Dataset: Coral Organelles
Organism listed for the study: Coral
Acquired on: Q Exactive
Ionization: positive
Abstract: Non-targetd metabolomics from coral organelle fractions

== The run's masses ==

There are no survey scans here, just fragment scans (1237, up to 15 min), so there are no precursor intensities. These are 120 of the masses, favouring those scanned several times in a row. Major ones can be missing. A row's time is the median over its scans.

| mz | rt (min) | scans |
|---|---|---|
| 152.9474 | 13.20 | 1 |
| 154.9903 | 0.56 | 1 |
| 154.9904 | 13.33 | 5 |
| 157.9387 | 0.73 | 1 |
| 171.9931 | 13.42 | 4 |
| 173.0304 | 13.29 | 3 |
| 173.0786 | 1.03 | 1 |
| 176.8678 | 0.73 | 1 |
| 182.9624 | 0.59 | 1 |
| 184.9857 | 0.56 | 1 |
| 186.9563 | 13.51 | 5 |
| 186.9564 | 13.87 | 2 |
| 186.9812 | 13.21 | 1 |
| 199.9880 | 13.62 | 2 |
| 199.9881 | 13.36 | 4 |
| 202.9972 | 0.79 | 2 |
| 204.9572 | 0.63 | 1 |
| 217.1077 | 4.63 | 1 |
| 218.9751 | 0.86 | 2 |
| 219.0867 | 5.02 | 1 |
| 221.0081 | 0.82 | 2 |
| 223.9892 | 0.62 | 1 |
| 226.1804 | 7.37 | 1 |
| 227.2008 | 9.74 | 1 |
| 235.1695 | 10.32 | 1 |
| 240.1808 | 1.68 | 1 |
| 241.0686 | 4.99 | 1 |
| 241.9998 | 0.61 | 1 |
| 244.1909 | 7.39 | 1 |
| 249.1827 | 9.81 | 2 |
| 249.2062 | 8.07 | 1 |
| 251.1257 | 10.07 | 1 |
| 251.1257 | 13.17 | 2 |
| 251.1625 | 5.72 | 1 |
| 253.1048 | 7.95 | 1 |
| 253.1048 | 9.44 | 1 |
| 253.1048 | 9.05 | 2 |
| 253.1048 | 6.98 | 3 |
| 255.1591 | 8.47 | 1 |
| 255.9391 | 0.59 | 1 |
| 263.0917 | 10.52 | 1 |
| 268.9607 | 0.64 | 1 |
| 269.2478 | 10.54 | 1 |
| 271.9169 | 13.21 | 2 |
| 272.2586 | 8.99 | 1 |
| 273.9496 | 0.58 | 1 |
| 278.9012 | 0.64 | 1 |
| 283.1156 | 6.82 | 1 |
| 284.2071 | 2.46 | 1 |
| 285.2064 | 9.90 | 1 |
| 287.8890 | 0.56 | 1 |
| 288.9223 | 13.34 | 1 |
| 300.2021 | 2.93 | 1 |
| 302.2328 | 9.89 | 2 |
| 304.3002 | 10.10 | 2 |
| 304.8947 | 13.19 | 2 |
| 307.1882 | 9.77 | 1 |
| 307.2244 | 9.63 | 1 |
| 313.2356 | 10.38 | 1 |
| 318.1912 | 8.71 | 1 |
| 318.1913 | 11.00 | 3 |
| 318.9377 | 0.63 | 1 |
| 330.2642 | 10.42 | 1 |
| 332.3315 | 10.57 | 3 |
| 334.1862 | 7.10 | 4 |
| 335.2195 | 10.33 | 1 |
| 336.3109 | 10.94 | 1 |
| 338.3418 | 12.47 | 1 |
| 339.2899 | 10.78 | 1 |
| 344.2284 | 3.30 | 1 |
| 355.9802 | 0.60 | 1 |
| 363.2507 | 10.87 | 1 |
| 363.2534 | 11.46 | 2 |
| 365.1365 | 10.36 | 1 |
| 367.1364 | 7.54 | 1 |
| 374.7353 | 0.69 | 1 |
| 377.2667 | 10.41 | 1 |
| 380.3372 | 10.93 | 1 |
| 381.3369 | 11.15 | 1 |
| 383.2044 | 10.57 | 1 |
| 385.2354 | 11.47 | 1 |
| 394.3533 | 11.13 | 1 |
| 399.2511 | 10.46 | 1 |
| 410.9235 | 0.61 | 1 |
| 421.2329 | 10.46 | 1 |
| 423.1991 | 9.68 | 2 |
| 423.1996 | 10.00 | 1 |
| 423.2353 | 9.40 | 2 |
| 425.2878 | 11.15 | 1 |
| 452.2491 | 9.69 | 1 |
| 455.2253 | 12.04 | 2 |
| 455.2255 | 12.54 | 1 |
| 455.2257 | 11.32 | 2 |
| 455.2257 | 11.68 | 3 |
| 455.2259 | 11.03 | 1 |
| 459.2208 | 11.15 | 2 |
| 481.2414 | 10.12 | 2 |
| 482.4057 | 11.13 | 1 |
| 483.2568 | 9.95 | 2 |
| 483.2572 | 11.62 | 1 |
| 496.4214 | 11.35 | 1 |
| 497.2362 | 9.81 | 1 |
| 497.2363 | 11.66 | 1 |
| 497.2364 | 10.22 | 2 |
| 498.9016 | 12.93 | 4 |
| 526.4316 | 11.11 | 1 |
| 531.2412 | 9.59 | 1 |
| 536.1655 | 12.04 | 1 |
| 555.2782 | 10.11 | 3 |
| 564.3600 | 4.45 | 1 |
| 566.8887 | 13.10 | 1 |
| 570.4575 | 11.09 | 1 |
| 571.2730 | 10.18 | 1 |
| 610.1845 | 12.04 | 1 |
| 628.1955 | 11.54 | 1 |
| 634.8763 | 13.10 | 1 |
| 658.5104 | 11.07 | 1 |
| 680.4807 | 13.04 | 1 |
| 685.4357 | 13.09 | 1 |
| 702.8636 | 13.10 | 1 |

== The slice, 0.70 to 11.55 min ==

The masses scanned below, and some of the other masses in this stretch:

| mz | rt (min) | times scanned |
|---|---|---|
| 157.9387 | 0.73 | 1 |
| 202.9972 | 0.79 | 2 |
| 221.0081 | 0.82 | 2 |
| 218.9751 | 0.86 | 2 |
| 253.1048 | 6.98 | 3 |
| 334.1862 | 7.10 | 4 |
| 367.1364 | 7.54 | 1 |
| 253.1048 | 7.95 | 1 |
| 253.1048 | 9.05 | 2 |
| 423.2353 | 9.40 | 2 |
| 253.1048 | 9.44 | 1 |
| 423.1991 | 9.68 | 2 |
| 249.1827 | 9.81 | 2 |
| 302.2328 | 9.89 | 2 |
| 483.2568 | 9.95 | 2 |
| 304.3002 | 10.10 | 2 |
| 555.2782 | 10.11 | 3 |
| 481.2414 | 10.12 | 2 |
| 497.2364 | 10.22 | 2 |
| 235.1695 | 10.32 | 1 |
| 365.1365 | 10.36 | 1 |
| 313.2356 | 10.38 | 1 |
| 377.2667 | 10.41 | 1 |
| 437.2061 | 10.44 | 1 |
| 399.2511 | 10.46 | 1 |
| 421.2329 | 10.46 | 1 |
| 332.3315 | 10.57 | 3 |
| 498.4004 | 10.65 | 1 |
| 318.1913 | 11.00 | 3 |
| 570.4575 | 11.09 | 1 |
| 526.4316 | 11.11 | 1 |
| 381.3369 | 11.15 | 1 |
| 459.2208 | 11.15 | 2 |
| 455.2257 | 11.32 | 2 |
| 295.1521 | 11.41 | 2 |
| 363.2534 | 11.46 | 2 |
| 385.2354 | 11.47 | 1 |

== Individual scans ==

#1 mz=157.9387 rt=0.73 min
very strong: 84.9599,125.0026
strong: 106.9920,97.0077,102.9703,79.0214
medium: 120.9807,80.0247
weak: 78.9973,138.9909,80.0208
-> Reads as inorganic or metal-containing ion. This scan alone may not settle the call.

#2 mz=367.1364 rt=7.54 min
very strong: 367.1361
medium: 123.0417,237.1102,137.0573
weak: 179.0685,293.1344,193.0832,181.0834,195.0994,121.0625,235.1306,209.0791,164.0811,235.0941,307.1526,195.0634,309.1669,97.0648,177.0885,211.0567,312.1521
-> Likely formula C16H24O8 ([M+Na]+, ion C16H24NaO8+).
Peak assignments:
97.0648 C6H9O+
121.0625 C6H10NaO+
177.0885 C9H14NaO2+
195.0634 C8H12NaO4+
195.0994 C9H16NaO3+
209.0791 C9H14NaO4+
235.0941 C11H16NaO4+
235.1306 C12H20NaO3+
367.1361 C16H24NaO8+ (precursor)

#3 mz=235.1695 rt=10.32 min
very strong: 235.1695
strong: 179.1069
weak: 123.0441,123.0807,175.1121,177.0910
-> [M+H]+ of C15H22O2; best candidate, uncertain: 3,5-Ditert-butyl-4-hydroxybenzaldehyde, CC(C)(C)c1cc(C=O)cc(C(C)(C)C)c1O.
Peak assignments:
175.1121 C12H15O+ loss of C3H8O
179.1069 C11H15O2+ loss of C4H8
235.1695 C15H23O2+ (precursor)
Chance of each structure for C15H22O2 [M+H]+:
3,5-Ditert-butyl-4-hydroxybenzaldehyde, CC(C)(C)c1cc(C=O)cc(C(C)(C)C)c1O 0.54
3,5-Di-tert-butylsalicylaldehyde, CC(C)(C)c1cc(C=O)c(O)c(C(C)(C)C)c1 0.30
something else 0.16

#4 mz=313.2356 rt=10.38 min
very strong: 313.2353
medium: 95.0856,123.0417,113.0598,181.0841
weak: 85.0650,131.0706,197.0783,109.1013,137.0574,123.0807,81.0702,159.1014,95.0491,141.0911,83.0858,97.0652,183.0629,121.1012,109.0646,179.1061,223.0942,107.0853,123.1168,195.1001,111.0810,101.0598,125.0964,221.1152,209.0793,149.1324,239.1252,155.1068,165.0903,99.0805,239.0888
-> Likely formula C16H34O4 ([M+Na]+, ion C16H34NaO4+). Likely class: Organooxygen compounds. Another ion of the same compound would help confirm this.
Peak assignments:
81.0702 C6H9+
83.0858 C6H11+
85.0650 C5H9O+
95.0491 C6H7O+
95.0856 C7H11+
97.0652 C6H9O+
99.0805 C6H11O+
101.0598 C5H9O2+
107.0853 C8H11+
109.0646 C7H9O+
109.1013 C8H13+
111.0810 C7H11O+
113.0598 C6H9O2+
121.1012 C9H13+
123.1168 C9H15+
125.0964 C8H13O+
131.0706 C6H11O3+
141.0911 C8H13O2+
149.1324 C11H17+
155.1068 C9H15O2+
159.1014 C8H15O3+
313.2353 C16H34NaO4+ (precursor)

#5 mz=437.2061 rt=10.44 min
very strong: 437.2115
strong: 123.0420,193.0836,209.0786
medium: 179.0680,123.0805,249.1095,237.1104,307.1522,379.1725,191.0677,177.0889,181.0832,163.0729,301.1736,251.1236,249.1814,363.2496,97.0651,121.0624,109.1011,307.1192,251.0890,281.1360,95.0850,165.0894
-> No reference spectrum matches. No confident formula. By mass alone: 109.1011 C8H13+, 97.0651 C6H9O+, 95.0850 C7H11+.

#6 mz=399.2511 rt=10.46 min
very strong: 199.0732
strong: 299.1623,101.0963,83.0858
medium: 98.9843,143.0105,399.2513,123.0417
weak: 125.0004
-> [M+H]+ of Tri(butoxyethyl)phosphate (C18H39O7P); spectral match. CCCCOCCOP(=O)(OCCOCCCC)OCCOCCCC Stereochemistry is not determined. Belongs to Organic acids and derivatives > Organic phosphoric acids and derivatives.
Peak assignments:
83.0858 C6H11+
98.9843 H4O4P+
101.0963 C6H13O+
125.0004 C2H6O4P+
143.0105 C2H8O5P+
199.0732 C6H16O5P+
299.1623 C12H28O6P+
399.2513 C18H40O7P+ (precursor)

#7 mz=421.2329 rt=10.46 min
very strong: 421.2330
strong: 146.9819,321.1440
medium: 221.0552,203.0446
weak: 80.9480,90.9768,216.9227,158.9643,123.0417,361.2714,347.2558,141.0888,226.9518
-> Appears at about the same time as scan 6, and the two masses fit one molecule, C18H39O7P, as [M+H]+ there and [M+Na]+ here. So this ion is probably C18H39NaO7P+.
Peak assignments:
141.0888 C6H14NaO2+
146.9819 C2H5NaO4P+
203.0446 C6H13NaO4P+
221.0552 C6H15NaO5P+
321.1440 C12H27NaO6P+
421.2330 C18H39NaO7P+ (precursor)
Chance of each structure for C18H39O7P [M+Na]+:
Tri(butoxyethyl)phosphate, CCCCOCCOP(=O)(OCCOCCCC)OCCOCCCC 0.17
something else 0.83

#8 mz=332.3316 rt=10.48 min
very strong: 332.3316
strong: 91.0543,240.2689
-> Benzyl-dimethyl-tetradecylammonium, CCCCCCCCCCCCCC[N+](C)(C)Cc1ccccc1 or a close isomer (C23H42N, [M]+).
Peak assignments:
91.0543 C7H7+
240.2689 C16H34N+ loss of C7H8
332.3316 C23H42N+ (precursor)

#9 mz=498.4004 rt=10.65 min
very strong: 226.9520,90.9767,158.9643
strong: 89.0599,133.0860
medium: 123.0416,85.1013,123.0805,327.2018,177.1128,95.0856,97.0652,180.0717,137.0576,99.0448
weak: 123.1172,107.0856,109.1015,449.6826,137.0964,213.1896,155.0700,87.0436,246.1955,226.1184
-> Tentative composition C25H56NO8+. This spectrum alone may not be enough to confirm it. Much of the strong signal is not assigned to this ion.

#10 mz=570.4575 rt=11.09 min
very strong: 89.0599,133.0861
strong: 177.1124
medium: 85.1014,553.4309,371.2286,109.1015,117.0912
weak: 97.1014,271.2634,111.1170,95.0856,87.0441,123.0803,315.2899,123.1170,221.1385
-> Level 3: related to the [M+NH4]+ ion of Polidocanol, CCCCCCCCCCCCOCCOCCOCCOCCOCCOCCOCCOCCOCCO, with -CH2O (-30.0106 Da). Ion C29H64NO9+, neutral C29H60O9. The formula is firmer than the structure.
Peak assignments:
85.1014 C6H13+
87.0441 C4H7O2+
89.0599 C4H9O2+
97.1014 C7H13+
111.1170 C8H15+
117.0912 C6H13O2+
133.0861 C6H13O3+
177.1124 C8H17O4+
221.1385 C10H21O5+
271.2634 C17H35O2+
371.2286 C16H35O9+
553.4309 C29H61O9+ loss of NH3

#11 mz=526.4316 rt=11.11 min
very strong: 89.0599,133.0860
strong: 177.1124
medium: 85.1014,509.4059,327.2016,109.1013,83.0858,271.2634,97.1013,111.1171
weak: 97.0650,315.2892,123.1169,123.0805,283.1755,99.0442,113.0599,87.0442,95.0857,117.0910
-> Likely formula C27H56O8 ([M+NH4]+, ion C27H60NO8+). Likely class: Organooxygen compounds.
Peak assignments:
83.0858 C6H11+
85.1014 C6H13+
87.0442 C4H7O2+
97.0650 C6H9O+
97.1013 C7H13+
99.0442 C5H7O2+
109.1013 C8H13+
111.1171 C8H15+
113.0599 C6H9O2+
123.1169 C9H15+
271.2634 C17H35O2+
283.1755 C12H27O7+
327.2016 C14H31O8+
509.4059 C27H57O8+ loss of NH3
Chance of each structure for C27H56O8 [M+NH4]+:
CCCCCCCCCCCCCOCCOCCOCCOCCOCCOCCOCCO 0.19
CCCCCCCCCCCC(C)OCCOCCOCCOCCOCCOCCOCCO (in silico) 0.10
something else 0.71

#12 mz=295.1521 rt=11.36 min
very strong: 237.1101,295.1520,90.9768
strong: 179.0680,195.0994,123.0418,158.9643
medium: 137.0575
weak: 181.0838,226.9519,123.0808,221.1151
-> Tentative composition C14H24NaO5+.
Peak assignments:
195.0994 C9H16NaO3+
295.1520 C14H24NaO5+ (precursor)

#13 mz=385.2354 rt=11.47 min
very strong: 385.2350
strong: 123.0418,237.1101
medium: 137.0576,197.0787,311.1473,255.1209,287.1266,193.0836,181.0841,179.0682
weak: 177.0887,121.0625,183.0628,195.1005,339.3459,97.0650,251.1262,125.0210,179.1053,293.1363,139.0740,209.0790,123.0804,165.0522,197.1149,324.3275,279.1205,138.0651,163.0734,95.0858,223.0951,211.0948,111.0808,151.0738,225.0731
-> Likely formula C22H34O4 ([M+Na]+, ion C22H34NaO4+).
Peak assignments:
95.0858 C7H11+
97.0650 C6H9O+
111.0808 C7H11O+
121.0625 C6H10NaO+
125.0210 C4H6NaO3+
139.0740 C6H12NaO2+
151.0738 C7H12NaO2+
163.0734 C8H12NaO2+
165.0522 C7H10NaO3+
177.0887 C9H14NaO2+
179.1053 C9H16NaO2+
183.0628 C7H12NaO4+
197.0787 C8H14NaO4+
197.1149 C9H18NaO3+
209.0790 C9H14NaO4+
211.0948 C9H16NaO4+
223.0951 C10H16NaO4+
251.1262 C12H20NaO4+
287.1266 C15H20NaO4+ loss of C7H14
385.2350 C22H34NaO4+ (precursor)

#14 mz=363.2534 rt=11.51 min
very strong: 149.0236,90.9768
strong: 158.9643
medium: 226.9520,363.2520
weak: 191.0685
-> Elutes with scan 13, and the two masses fit one molecule, C22H34O4, as [M+Na]+ there and [M+H]+ here. So this ion is probably C22H35O4+.

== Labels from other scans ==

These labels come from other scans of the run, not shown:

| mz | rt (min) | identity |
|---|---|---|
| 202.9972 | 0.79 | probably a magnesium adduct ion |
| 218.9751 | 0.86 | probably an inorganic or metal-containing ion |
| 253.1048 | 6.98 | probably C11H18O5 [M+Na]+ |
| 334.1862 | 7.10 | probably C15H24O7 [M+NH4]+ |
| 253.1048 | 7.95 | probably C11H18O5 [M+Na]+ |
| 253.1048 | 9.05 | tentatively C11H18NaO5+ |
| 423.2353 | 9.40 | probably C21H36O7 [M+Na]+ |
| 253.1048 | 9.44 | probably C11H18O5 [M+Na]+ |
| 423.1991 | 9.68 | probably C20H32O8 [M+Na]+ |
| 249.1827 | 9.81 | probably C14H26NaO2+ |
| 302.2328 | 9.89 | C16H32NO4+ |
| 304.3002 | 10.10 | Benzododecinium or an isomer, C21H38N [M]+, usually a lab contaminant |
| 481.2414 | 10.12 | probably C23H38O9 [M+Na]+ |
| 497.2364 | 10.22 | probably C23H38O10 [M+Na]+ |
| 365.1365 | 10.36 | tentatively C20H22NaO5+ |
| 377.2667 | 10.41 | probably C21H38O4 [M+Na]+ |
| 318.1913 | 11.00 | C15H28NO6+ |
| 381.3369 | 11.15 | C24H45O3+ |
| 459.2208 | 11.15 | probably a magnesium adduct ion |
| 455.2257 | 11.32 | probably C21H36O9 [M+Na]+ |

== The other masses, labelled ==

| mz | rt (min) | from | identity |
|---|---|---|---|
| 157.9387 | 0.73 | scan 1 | probably an inorganic or metal-containing ion |
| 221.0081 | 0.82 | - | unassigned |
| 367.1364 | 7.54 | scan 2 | probably C16H24O8 [M+Na]+ |
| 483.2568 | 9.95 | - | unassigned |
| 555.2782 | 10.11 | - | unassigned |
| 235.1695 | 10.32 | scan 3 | tentatively 3,5-Ditert-butyl-4-hydroxybenzaldehyde, C15H22O2 [M+H]+, usually a lab contaminant |
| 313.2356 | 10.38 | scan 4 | probably C16H34O4 [M+Na]+ |
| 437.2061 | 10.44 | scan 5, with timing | probably [M+K]+ of the molecule that gives 399.2511 (putatively Tri(butoxyethyl)phosphate), usually a lab contaminant |
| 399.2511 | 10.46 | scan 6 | putatively Tri(butoxyethyl)phosphate, C18H39O7P [M+H]+, usually a lab contaminant |
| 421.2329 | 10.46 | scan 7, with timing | probably [M+Na]+ of the molecule that gives 399.2511 (putatively Tri(butoxyethyl)phosphate), usually a lab contaminant |
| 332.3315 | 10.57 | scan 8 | Benzyl-dimethyl-tetradecylammonium or an isomer, C23H42N [M]+, usually a lab contaminant |
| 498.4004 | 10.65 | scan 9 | tentatively C25H56NO8+ (the spectrum may be mixed) |
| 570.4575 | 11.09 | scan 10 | probably C29H60O9 [M+NH4]+, in a PEG-type series, so probably a contaminant |
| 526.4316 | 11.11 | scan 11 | probably C27H56O8 [M+NH4]+, in a PEG-type series, so probably a contaminant |
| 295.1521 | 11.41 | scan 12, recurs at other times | tentatively C14H24NaO5+ (perhaps background, or a peak's tail) |
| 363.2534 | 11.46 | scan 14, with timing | probably [M+H]+ of the molecule that gives 385.2354 (C22H34O4) |
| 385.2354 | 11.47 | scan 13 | probably C22H34O4 [M+Na]+ |

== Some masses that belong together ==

- At 10.46 min, 3 masses probably come from one molecule, putatively Tri(butoxyethyl)phosphate (C18H39O7P), usually a lab contaminant: 399.2511 [M+H]+, 421.2329 [M+Na]+ and 437.2061 [M+K]+.
- At 11.47 min, 2 masses probably come from one molecule, C22H34O4: 385.2354 [M+Na]+ and 363.2534 [M+H]+.